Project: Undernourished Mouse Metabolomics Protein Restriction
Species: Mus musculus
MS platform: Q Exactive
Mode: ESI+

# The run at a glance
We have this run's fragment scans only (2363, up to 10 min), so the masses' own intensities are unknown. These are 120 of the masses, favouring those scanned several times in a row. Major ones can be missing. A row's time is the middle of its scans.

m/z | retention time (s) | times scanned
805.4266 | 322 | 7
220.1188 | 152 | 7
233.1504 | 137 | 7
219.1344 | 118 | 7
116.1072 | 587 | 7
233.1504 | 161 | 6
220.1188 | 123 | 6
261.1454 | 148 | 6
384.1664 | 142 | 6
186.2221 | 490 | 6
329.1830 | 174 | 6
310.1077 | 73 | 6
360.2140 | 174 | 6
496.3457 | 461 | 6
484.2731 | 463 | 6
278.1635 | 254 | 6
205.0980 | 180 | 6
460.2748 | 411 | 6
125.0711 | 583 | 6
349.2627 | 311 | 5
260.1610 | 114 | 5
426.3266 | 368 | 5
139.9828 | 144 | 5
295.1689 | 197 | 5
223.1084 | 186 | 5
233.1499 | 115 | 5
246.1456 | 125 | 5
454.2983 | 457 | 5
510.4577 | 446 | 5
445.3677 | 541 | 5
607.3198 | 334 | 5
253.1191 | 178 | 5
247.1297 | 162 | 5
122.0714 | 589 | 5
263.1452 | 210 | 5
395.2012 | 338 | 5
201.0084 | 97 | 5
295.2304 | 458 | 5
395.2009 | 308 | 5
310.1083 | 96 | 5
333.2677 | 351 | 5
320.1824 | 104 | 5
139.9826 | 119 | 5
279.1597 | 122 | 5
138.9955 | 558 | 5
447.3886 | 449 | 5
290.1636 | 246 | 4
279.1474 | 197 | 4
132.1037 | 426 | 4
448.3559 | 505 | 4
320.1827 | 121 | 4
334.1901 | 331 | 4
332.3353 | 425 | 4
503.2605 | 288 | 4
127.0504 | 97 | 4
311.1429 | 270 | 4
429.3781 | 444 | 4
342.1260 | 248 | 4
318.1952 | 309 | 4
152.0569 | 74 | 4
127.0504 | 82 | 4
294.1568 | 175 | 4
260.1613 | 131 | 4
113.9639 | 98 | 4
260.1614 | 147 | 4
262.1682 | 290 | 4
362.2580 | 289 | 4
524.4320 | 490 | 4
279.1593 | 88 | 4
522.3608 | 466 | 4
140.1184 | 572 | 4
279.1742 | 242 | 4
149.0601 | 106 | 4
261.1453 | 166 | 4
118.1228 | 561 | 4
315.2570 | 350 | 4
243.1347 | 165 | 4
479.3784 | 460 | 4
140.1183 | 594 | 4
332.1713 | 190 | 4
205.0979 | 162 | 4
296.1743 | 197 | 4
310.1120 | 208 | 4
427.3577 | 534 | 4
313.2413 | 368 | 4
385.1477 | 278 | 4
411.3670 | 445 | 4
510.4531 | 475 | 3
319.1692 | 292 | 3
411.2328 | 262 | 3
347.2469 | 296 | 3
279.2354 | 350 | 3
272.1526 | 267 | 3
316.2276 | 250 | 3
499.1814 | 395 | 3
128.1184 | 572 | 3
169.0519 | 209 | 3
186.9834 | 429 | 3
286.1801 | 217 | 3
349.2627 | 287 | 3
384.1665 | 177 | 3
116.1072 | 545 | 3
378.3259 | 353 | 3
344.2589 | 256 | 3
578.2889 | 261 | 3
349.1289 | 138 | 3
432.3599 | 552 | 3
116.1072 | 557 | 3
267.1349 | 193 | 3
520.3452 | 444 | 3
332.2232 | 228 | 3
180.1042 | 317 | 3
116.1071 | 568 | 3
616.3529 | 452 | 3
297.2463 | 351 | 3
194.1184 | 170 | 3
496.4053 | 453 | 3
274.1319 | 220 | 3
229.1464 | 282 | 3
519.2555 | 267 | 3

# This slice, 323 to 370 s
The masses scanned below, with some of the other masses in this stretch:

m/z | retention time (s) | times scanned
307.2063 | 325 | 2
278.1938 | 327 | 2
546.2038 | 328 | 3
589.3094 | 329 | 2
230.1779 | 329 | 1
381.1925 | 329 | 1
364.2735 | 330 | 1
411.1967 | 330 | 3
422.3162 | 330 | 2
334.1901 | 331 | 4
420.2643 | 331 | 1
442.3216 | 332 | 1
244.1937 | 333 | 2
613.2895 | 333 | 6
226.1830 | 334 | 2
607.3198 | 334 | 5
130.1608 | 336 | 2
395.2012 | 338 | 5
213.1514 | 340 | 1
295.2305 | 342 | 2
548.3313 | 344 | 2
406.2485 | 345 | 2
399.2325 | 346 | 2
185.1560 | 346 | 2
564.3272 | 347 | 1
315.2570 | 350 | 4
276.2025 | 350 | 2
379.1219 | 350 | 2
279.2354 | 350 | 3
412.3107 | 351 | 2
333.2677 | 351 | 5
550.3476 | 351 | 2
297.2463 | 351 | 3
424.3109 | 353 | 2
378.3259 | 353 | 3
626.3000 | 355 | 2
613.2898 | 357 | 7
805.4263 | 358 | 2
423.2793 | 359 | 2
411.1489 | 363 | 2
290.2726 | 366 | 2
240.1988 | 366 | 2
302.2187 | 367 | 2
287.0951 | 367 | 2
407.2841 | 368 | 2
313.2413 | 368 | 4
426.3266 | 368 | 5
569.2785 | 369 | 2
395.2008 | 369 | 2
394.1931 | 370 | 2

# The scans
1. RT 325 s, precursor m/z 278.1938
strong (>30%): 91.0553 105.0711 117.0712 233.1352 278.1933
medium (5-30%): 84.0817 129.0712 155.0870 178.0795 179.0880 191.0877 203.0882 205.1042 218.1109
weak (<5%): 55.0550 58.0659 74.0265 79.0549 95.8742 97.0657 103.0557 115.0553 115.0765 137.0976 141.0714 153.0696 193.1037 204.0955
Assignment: Composition C20H24N+; not identified further. Estimated probability 1.00. Class: Dibenzocycloheptenes.
Assigned peaks:
  278.1933 C20H24N+ precursor
  155.0870 C12H11+
  129.0712 C10H9+
  117.0712 C9H9+
  115.0553 C9H7+
  105.0711 C8H9+
  91.0553 C7H7+
  84.0817 C5H10N+
  58.0659 C3H8N+

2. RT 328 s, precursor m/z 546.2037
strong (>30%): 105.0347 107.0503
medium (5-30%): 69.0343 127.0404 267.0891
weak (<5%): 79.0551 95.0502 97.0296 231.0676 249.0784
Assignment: Fragments with one fitting formula: 107.0503 C7H7O+. Tentative formulas, best first: C20H36NO16+, score 0.31.

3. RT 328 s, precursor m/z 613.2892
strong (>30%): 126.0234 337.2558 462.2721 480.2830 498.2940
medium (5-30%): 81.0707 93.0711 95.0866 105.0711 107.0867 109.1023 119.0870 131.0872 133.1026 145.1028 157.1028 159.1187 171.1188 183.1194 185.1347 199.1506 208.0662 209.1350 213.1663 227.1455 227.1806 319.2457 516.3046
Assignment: [M+NH4]+ of C26H45NO10S2; a weak lead is 3-Sulfocholyltaurine, CC(CCC(=O)NCCS(=O)(=O)O)C1CCC2C3C(O)CC4CC(OS(=O)(=O)O)CCC4(C)C3CC(O)C12C or something close to it. Estimated probability 0.52. Class: Steroids and steroid derivatives.
Assigned peaks:
  498.2940 C23H48NO6S2+
  227.1806 C17H23+
  227.1455 C13H23OS+
  213.1663 C13H25S+
  209.1350 C13H21S+
  199.1506 C12H23S+
  185.1347 C11H21S+
  183.1194 C11H19S+
  133.1026 C10H13+
  126.0234 C2H8NO3S+
  119.0870 C9H11+
  109.1023 C8H13+
  107.0867 C8H11+
  105.0711 C8H9+
  95.0866 C7H11+
  93.0711 C7H9+
  81.0707 C6H9+
Structure candidates for C26H45NO10S2 [M+NH4]+, most likely first:
  26% 3-Sulfocholyltaurine, CC(CCC(=O)NCCS(=O)(=O)O)C1CCC2C3C(O)CC4CC(OS(=O)(=O)O)CCC4(C)C3CC(O)C12C
  16% CC(CCC(=O)NCCS(=O)(=O)O)C1CCC2C3C(OS(=O)(=O)O)CC4CC(O)CCC4(C)C3CC(O)C12C
  58% something else

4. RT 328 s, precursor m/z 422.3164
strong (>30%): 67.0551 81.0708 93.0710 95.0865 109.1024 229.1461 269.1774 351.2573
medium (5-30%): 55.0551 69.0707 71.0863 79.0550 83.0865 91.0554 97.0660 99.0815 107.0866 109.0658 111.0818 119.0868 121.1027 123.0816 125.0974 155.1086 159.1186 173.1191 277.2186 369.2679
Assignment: Composition C21H44NO7+; not identified further. Estimated probability 0.97. Class: Fatty Acyls.
Assigned peaks:
  277.2186 C18H29O2+
  125.0974 C8H13O+
  123.0816 C8H11O+
  121.1027 C9H13+
  119.0868 C9H11+
  111.0818 C7H11O+
  109.1024 C8H13+
  109.0658 C7H9O+
  107.0866 C8H11+
  99.0815 C6H11O+
  97.0660 C6H9O+
  95.0865 C7H11+
  93.0710 C7H9+
  91.0554 C7H7+
  83.0865 C6H11+
  81.0708 C6H9+
  79.0550 C6H7+
  71.0863 C5H11+
  69.0707 C5H9+
  67.0551 C5H7+
  55.0551 C4H7+

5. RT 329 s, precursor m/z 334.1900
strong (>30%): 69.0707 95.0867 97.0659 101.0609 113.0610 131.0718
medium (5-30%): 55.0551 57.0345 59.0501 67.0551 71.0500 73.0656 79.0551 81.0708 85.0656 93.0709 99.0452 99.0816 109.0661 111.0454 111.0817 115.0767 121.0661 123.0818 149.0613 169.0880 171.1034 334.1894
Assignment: Fragments with one fitting formula: 123.0818 C8H11O+, 121.0661 C8H9O+, 115.0767 C6H11O2+, 113.0610 C6H9O2+, 111.0817 C7H11O+, 111.0454 C6H7O2+, 109.0661 C7H9O+, 101.0609 C5H9O2+, 99.0816 C6H11O+, 99.0452 C5H7O2+, 97.0659 C6H9O+, 95.0867 C7H11+, 93.0709 C7H9+, 81.0708 C6H9+, 79.0551 C6H7+, 69.0707 C5H9+, 67.0551 C5H7+, 59.0501 C3H7O+, 57.0345 C3H5O+, 55.0551 C4H7+.

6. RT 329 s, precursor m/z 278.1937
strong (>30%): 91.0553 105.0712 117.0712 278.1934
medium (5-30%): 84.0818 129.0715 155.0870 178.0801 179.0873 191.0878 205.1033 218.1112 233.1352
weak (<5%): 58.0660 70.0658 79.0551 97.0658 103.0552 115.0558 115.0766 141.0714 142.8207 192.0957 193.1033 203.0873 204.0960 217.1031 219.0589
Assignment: Likely formula C17H27NS ([M+H]+, ion C17H28NS+). This scan alone may not settle the call. Estimated probability 0.70.
Assigned peaks:
  278.1934 C17H28NS+ precursor
  233.1352 C15H21S+ loss of C2H7N
  205.1033 C13H17S+ loss of C4H11N
  193.1033 C12H17S+ loss of C5H11N
  191.0878 C12H15S+ loss of C5H13N
  141.0714 C11H9+
  117.0712 C9H9+
  115.0558 C9H7+
  105.0712 C8H9+
  91.0553 C7H7+
  84.0818 C5H10N+
  79.0551 C6H7+
  58.0660 C3H8N+

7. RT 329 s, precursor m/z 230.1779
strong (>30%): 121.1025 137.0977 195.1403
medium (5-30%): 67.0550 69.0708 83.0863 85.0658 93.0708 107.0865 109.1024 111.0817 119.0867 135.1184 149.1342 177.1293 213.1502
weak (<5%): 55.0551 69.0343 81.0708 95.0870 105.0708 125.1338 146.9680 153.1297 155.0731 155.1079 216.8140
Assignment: Neutral losses: NH3 to 213.1502, H2O + NH3 to 195.1403. Fragments with one fitting formula: 111.0817 C7H11O+, 109.1024 C8H13+, 85.0658 C5H9O+, 69.0708 C5H9+.

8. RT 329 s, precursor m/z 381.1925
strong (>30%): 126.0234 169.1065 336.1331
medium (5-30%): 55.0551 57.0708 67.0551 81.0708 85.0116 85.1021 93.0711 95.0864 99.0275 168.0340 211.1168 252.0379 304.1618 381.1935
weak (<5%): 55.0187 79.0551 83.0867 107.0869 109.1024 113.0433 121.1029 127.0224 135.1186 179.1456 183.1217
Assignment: Ion formula probably C18H30NaO7+. This ion alone may not settle the call. Some main peaks are unassigned, so the spectrum may be mixed.

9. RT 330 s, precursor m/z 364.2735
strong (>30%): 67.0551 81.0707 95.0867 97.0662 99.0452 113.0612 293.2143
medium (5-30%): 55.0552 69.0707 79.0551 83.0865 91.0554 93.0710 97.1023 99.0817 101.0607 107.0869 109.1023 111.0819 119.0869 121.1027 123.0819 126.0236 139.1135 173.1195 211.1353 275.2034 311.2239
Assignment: Ion formula probably C18H38NO6+. This ion alone may not settle the call. Estimated probability 0.80.
Assigned peaks:
  311.2239 C18H31O4+ loss of 2 H2O + NH3
  123.0819 C8H11O+
  121.1027 C9H13+
  119.0869 C9H11+
  113.0612 C6H9O2+
  111.0819 C7H11O+
  109.1023 C8H13+
  107.0869 C8H11+
  101.0607 C5H9O2+
  99.0817 C6H11O+
  99.0452 C5H7O2+
  97.1023 C7H13+
  97.0662 C6H9O+
  95.0867 C7H11+
  93.0710 C7H9+
  91.0554 C7H7+
  83.0865 C6H11+
  81.0707 C6H9+
  79.0551 C6H7+
  69.0707 C5H9+
  67.0551 C5H7+
  55.0552 C4H7+

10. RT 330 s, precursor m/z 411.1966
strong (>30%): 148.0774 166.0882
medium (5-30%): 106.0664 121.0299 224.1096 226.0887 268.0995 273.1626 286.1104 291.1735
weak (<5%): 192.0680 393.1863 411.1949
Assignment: Ion formula probably C19H32NaO8+. This ion alone may not settle the call. Some main peaks are unassigned, so the spectrum may be mixed.

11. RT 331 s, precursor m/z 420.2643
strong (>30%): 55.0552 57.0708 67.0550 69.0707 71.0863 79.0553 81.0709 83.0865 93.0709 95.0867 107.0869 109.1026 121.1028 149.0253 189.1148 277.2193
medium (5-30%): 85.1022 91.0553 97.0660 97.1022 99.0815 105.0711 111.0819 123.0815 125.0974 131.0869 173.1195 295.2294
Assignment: Composition C20H38NO8+; not identified further. Estimated probability 0.91.
Assigned peaks:
  295.2294 C18H31O3+
  131.0869 C10H11+
  125.0974 C8H13O+
  123.0815 C8H11O+
  111.0819 C7H11O+
  109.1026 C8H13+
  107.0869 C8H11+
  105.0711 C8H9+
  99.0815 C6H11O+
  97.1022 C7H13+
  97.0660 C6H9O+
  95.0867 C7H11+
  93.0709 C7H9+
  91.0553 C7H7+
  85.1022 C6H13+
  83.0865 C6H11+
  81.0709 C6H9+
  79.0553 C6H7+
  71.0863 C5H11+
  69.0707 C5H9+
  67.0550 C5H7+
  57.0708 C4H9+
  55.0552 C4H7+

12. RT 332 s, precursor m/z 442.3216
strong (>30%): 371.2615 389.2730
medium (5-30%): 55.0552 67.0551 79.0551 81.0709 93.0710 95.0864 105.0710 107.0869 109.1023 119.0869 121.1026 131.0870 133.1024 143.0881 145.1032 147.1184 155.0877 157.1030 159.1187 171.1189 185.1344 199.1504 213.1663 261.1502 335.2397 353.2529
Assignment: Likely formula C24H40O6 ([M+NH4]+, ion C24H44NO6+). Estimated probability 0.92. Class: Steroids and steroid derivatives.
Assigned peaks:
  371.2615 C24H35O3+
  147.1184 C11H15+
  133.1024 C10H13+
  131.0870 C10H11+
  121.1026 C9H13+
  119.0869 C9H11+
  109.1023 C8H13+
  107.0869 C8H11+
  105.0710 C8H9+
  95.0864 C7H11+
  93.0710 C7H9+
  81.0709 C6H9+
  79.0551 C6H7+
  67.0551 C5H7+
  55.0552 C4H7+
Structure candidates for C24H40O6 [M+NH4]+, most likely first:
  5% 1b,3a,7b-Trihydroxy-5b-cholanoic acid, CC12CCC3C(C(O)CC4CC(O)CC(O)C43C)C1CCC2C(O)CCCC(=O)O
  4% CC(CC(O)C(=O)O)C1CC(O)C2C3C(O)CC4CC(O)CCC4(C)C3CCC12C
  3% CC(C(O)CC(=O)O)C1CCC2C3C(O)CC4CC(O)CCC4(C)C3CC(O)C12C
  88% something else

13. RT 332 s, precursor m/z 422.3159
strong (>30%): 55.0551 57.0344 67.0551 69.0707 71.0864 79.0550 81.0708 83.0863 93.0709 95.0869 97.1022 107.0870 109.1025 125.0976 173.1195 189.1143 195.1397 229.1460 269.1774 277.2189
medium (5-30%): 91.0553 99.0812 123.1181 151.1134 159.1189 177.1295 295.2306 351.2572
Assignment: Composition C21H44NO7+; not identified further. Estimated probability 0.97. Class: Fatty Acyls.
Assigned peaks:
  277.2189 C18H29O2+
  195.1397 C12H19O2+
  125.0976 C8H13O+
  123.1181 C9H15+
  109.1025 C8H13+
  107.0870 C8H11+
  99.0812 C6H11O+
  97.1022 C7H13+
  95.0869 C7H11+
  93.0709 C7H9+
  91.0553 C7H7+
  83.0863 C6H11+
  81.0708 C6H9+
  79.0550 C6H7+
  71.0864 C5H11+
  69.0707 C5H9+
  67.0551 C5H7+
  57.0344 C3H5O+
  55.0551 C4H7+

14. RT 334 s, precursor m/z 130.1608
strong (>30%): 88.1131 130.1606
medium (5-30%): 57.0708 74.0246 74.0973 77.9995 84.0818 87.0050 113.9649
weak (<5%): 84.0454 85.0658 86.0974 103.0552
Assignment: Composition C8H20N+; not identified further. Estimated probability 1.00. Class: Organonitrogen compounds.
Assigned peaks:
  130.1606 C8H20N+ precursor
  88.1131 C5H14N+ loss of C3H6
  74.0973 C4H12N+ loss of C4H8
  57.0708 C4H9+ loss of C4H11N

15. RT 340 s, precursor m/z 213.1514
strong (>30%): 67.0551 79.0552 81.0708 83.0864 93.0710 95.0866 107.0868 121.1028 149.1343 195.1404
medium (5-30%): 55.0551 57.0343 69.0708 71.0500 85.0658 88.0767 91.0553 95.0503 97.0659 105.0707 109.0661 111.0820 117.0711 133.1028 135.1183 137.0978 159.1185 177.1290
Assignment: Composition C12H21O3+; not identified further. Estimated probability 1.00.
Assigned peaks:
  177.1290 C12H17O+ loss of 2 H2O
  135.1183 C10H15+ loss of C2H6O3
  117.0711 C9H9+
  111.0820 C7H11O+
  109.0661 C7H9O+
  107.0868 C8H11+
  105.0707 C8H9+
  97.0659 C6H9O+
  95.0866 C7H11+
  95.0503 C6H7O+
  93.0710 C7H9+
  91.0553 C7H7+
  85.0658 C5H9O+
  83.0864 C6H11+
  81.0708 C6H9+
  79.0552 C6H7+
  71.0500 C4H7O+
  69.0708 C5H9+
  67.0551 C5H7+
  57.0343 C3H5O+
  55.0551 C4H7+

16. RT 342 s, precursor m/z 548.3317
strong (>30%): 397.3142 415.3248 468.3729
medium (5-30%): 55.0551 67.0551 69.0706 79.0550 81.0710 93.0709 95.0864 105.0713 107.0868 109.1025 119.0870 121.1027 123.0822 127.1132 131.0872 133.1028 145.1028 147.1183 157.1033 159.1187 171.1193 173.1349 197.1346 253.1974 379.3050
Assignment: Composition C27H50NO8S+; not identified further. Estimated probability 1.00. Class: Steroids and steroid derivatives.
Assigned peaks:
  468.3729 C27H50NO5+ loss of SO3
  415.3248 C24H47O3S+
  397.3142 C24H45O2S+
  197.1346 C12H21S+
  173.1349 C10H21S+
  171.1193 C10H19S+
  147.1183 C11H15+
  127.1132 C8H15O+
  121.1027 C9H13+
  119.0870 C9H11+
  109.1025 C8H13+
  107.0868 C8H11+
  105.0713 C8H9+
  95.0864 C7H11+
  93.0709 C7H9+
  81.0710 C6H9+
  79.0550 C6H7+
  69.0706 C5H9+
  67.0551 C5H7+
  55.0551 C4H7+

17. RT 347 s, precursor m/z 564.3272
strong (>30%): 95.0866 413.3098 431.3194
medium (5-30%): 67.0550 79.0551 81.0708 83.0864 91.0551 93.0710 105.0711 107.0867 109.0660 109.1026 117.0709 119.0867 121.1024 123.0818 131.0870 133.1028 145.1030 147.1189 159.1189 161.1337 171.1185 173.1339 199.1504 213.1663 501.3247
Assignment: Likely formula C27H46O9S ([M+NH4]+, ion C27H50NO9S+). Estimated probability 0.97. Class: Steroids and steroid derivatives.
Assigned peaks:
  431.3194 C24H47O4S+
  413.3098 C24H45O3S+
  213.1663 C13H25S+
  199.1504 C12H23S+
  173.1339 C13H17+
  171.1185 C13H15+
  161.1337 C12H17+
  131.0870 C10H11+
  123.0818 C8H11O+
  121.1024 C9H13+
  119.0867 C9H11+
  117.0709 C9H9+
  109.1026 C8H13+
  109.0660 C7H9O+
  107.0867 C8H11+
  105.0711 C8H9+
  95.0866 C7H11+
  93.0710 C7H9+
  91.0551 C7H7+
  83.0864 C6H11+
  81.0708 C6H9+
  79.0551 C6H7+
  67.0550 C5H7+

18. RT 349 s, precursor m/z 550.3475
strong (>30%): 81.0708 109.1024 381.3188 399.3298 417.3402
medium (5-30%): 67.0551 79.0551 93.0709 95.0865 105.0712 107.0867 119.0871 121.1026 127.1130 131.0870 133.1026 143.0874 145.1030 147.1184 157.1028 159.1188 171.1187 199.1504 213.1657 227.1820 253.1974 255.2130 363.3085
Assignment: 5b-Cyprinol sulfate, CC(CCCC(CO)COS(=O)(=O)O)C1CCC2C3C(O)CC4CC(O)CCC4(C)C3CC(O)C12C or a close isomer (C27H48O8S, [M+NH4]+). Estimated probability 0.91. Class: Steroids and steroid derivatives.
Assigned peaks:
  417.3402 C24H49O3S+
  399.3298 C24H47O2S+
  381.3188 C24H45OS+
  227.1820 C14H27S+
  199.1504 C12H23S+
  147.1184 C11H15+
  133.1026 C10H13+
  131.0870 C10H11+
  127.1130 C8H15O+
  121.1026 C9H13+
  109.1024 C8H13+
  107.0867 C8H11+
  105.0712 C8H9+
  95.0865 C7H11+
  93.0709 C7H9+
  81.0708 C6H9+
  79.0551 C6H7+
  67.0551 C5H7+
Structure candidates for C27H48O8S [M+NH4]+, most likely first:
  36% 5b-Cyprinol sulfate, CC(CCCC(CO)COS(=O)(=O)O)C1CCC2C3C(O)CC4CC(O)CCC4(C)C3CC(O)C12C
  8% CC(CCCC(C)(O)COS(=O)(=O)O)C1CCC2C3C(O)CC4CC(O)CCC4(C)C3CC(O)C12C
  4% CC(COS(=O)(=O)O)C(O)CCC(C)C1CCC2C3C(O)CC4CC(O)CCC4(C)C3CC(O)C12C
  52% something else

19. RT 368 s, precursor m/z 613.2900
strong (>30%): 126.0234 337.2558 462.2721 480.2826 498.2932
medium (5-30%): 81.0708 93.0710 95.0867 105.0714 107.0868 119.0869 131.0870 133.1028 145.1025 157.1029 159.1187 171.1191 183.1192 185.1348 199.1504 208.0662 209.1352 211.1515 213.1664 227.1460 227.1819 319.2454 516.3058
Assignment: [M+NH4]+ of C26H45NO10S2; a weak lead is 3-Sulfocholyltaurine, CC(CCC(=O)NCCS(=O)(=O)O)C1CCC2C3C(O)CC4CC(OS(=O)(=O)O)CCC4(C)C3CC(O)C12C or something close to it. Estimated probability 0.52.
Assigned peaks:
  498.2932 C23H48NO6S2+
  319.2454 C21H35S+
  227.1819 C14H27S+
  227.1460 C13H23OS+
  213.1664 C13H25S+
  211.1515 C13H23S+
  209.1352 C13H21S+
  199.1504 C12H23S+
  185.1348 C11H21S+
  183.1192 C11H19S+
  171.1191 C10H19S+
  145.1025 C11H13+
  133.1028 C10H13+
  131.0870 C10H11+
  126.0234 C2H8NO3S+
  119.0869 C9H11+
  107.0868 C8H11+
  105.0714 C8H9+
  95.0867 C7H11+
  93.0710 C7H9+
  81.0708 C6H9+
Structure candidates for C26H45NO10S2 [M+NH4]+, most likely first:
  26% 3-Sulfocholyltaurine, CC(CCC(=O)NCCS(=O)(=O)O)C1CCC2C3C(O)CC4CC(OS(=O)(=O)O)CCC4(C)C3CC(O)C12C
  16% CC(CCC(=O)NCCS(=O)(=O)O)C1CCC2C3C(OS(=O)(=O)O)CC4CC(O)CCC4(C)C3CC(O)C12C
  58% something else

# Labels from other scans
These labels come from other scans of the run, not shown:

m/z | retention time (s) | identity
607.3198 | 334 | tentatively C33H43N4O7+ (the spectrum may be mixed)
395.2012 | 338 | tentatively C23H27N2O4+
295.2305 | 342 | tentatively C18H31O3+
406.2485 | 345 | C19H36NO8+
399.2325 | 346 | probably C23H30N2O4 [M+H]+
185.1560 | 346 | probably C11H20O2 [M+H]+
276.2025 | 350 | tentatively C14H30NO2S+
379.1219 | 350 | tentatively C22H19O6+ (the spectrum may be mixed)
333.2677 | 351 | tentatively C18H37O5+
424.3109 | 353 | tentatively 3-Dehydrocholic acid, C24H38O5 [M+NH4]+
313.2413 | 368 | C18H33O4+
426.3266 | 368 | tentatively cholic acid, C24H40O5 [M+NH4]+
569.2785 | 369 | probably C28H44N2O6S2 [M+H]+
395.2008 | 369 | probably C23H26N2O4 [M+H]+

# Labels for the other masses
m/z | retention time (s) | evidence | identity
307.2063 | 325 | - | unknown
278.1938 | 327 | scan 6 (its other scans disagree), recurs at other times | probably C17H27NS [M+H]+ (perhaps background, or a peak's tail)
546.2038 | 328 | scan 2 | unknown
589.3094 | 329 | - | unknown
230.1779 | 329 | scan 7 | unknown
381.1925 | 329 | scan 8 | tentatively C18H30NaO7+ (the spectrum may be mixed)
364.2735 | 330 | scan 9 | tentatively C18H38NO6+
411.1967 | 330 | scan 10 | tentatively C19H32NaO8+ (the spectrum may be mixed)
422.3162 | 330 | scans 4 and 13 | C21H44NO7+
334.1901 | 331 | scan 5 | unknown
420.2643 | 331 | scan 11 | C20H38NO8+
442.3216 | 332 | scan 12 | probably C24H40O6 [M+NH4]+
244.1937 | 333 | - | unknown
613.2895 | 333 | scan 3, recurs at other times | tentatively 3-Sulfocholyltaurine or an isomer, C26H45NO10S2 [M+NH4]+ (perhaps background, or a peak's tail)
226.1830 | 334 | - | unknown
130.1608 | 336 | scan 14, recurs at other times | C8H20N+ (perhaps background, or a peak's tail)
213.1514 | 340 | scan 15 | C12H21O3+
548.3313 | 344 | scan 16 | C27H50NO8S+
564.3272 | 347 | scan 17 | probably C27H46O9S [M+NH4]+
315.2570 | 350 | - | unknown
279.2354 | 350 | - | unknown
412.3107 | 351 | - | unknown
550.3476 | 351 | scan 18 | 5b-Cyprinol sulfate or an isomer, C27H48O8S [M+NH4]+
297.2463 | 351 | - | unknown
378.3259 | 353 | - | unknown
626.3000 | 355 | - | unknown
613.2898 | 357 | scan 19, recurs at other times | tentatively 3-Sulfocholyltaurine or an isomer, C26H45NO10S2 [M+NH4]+ (perhaps background, or a peak's tail)
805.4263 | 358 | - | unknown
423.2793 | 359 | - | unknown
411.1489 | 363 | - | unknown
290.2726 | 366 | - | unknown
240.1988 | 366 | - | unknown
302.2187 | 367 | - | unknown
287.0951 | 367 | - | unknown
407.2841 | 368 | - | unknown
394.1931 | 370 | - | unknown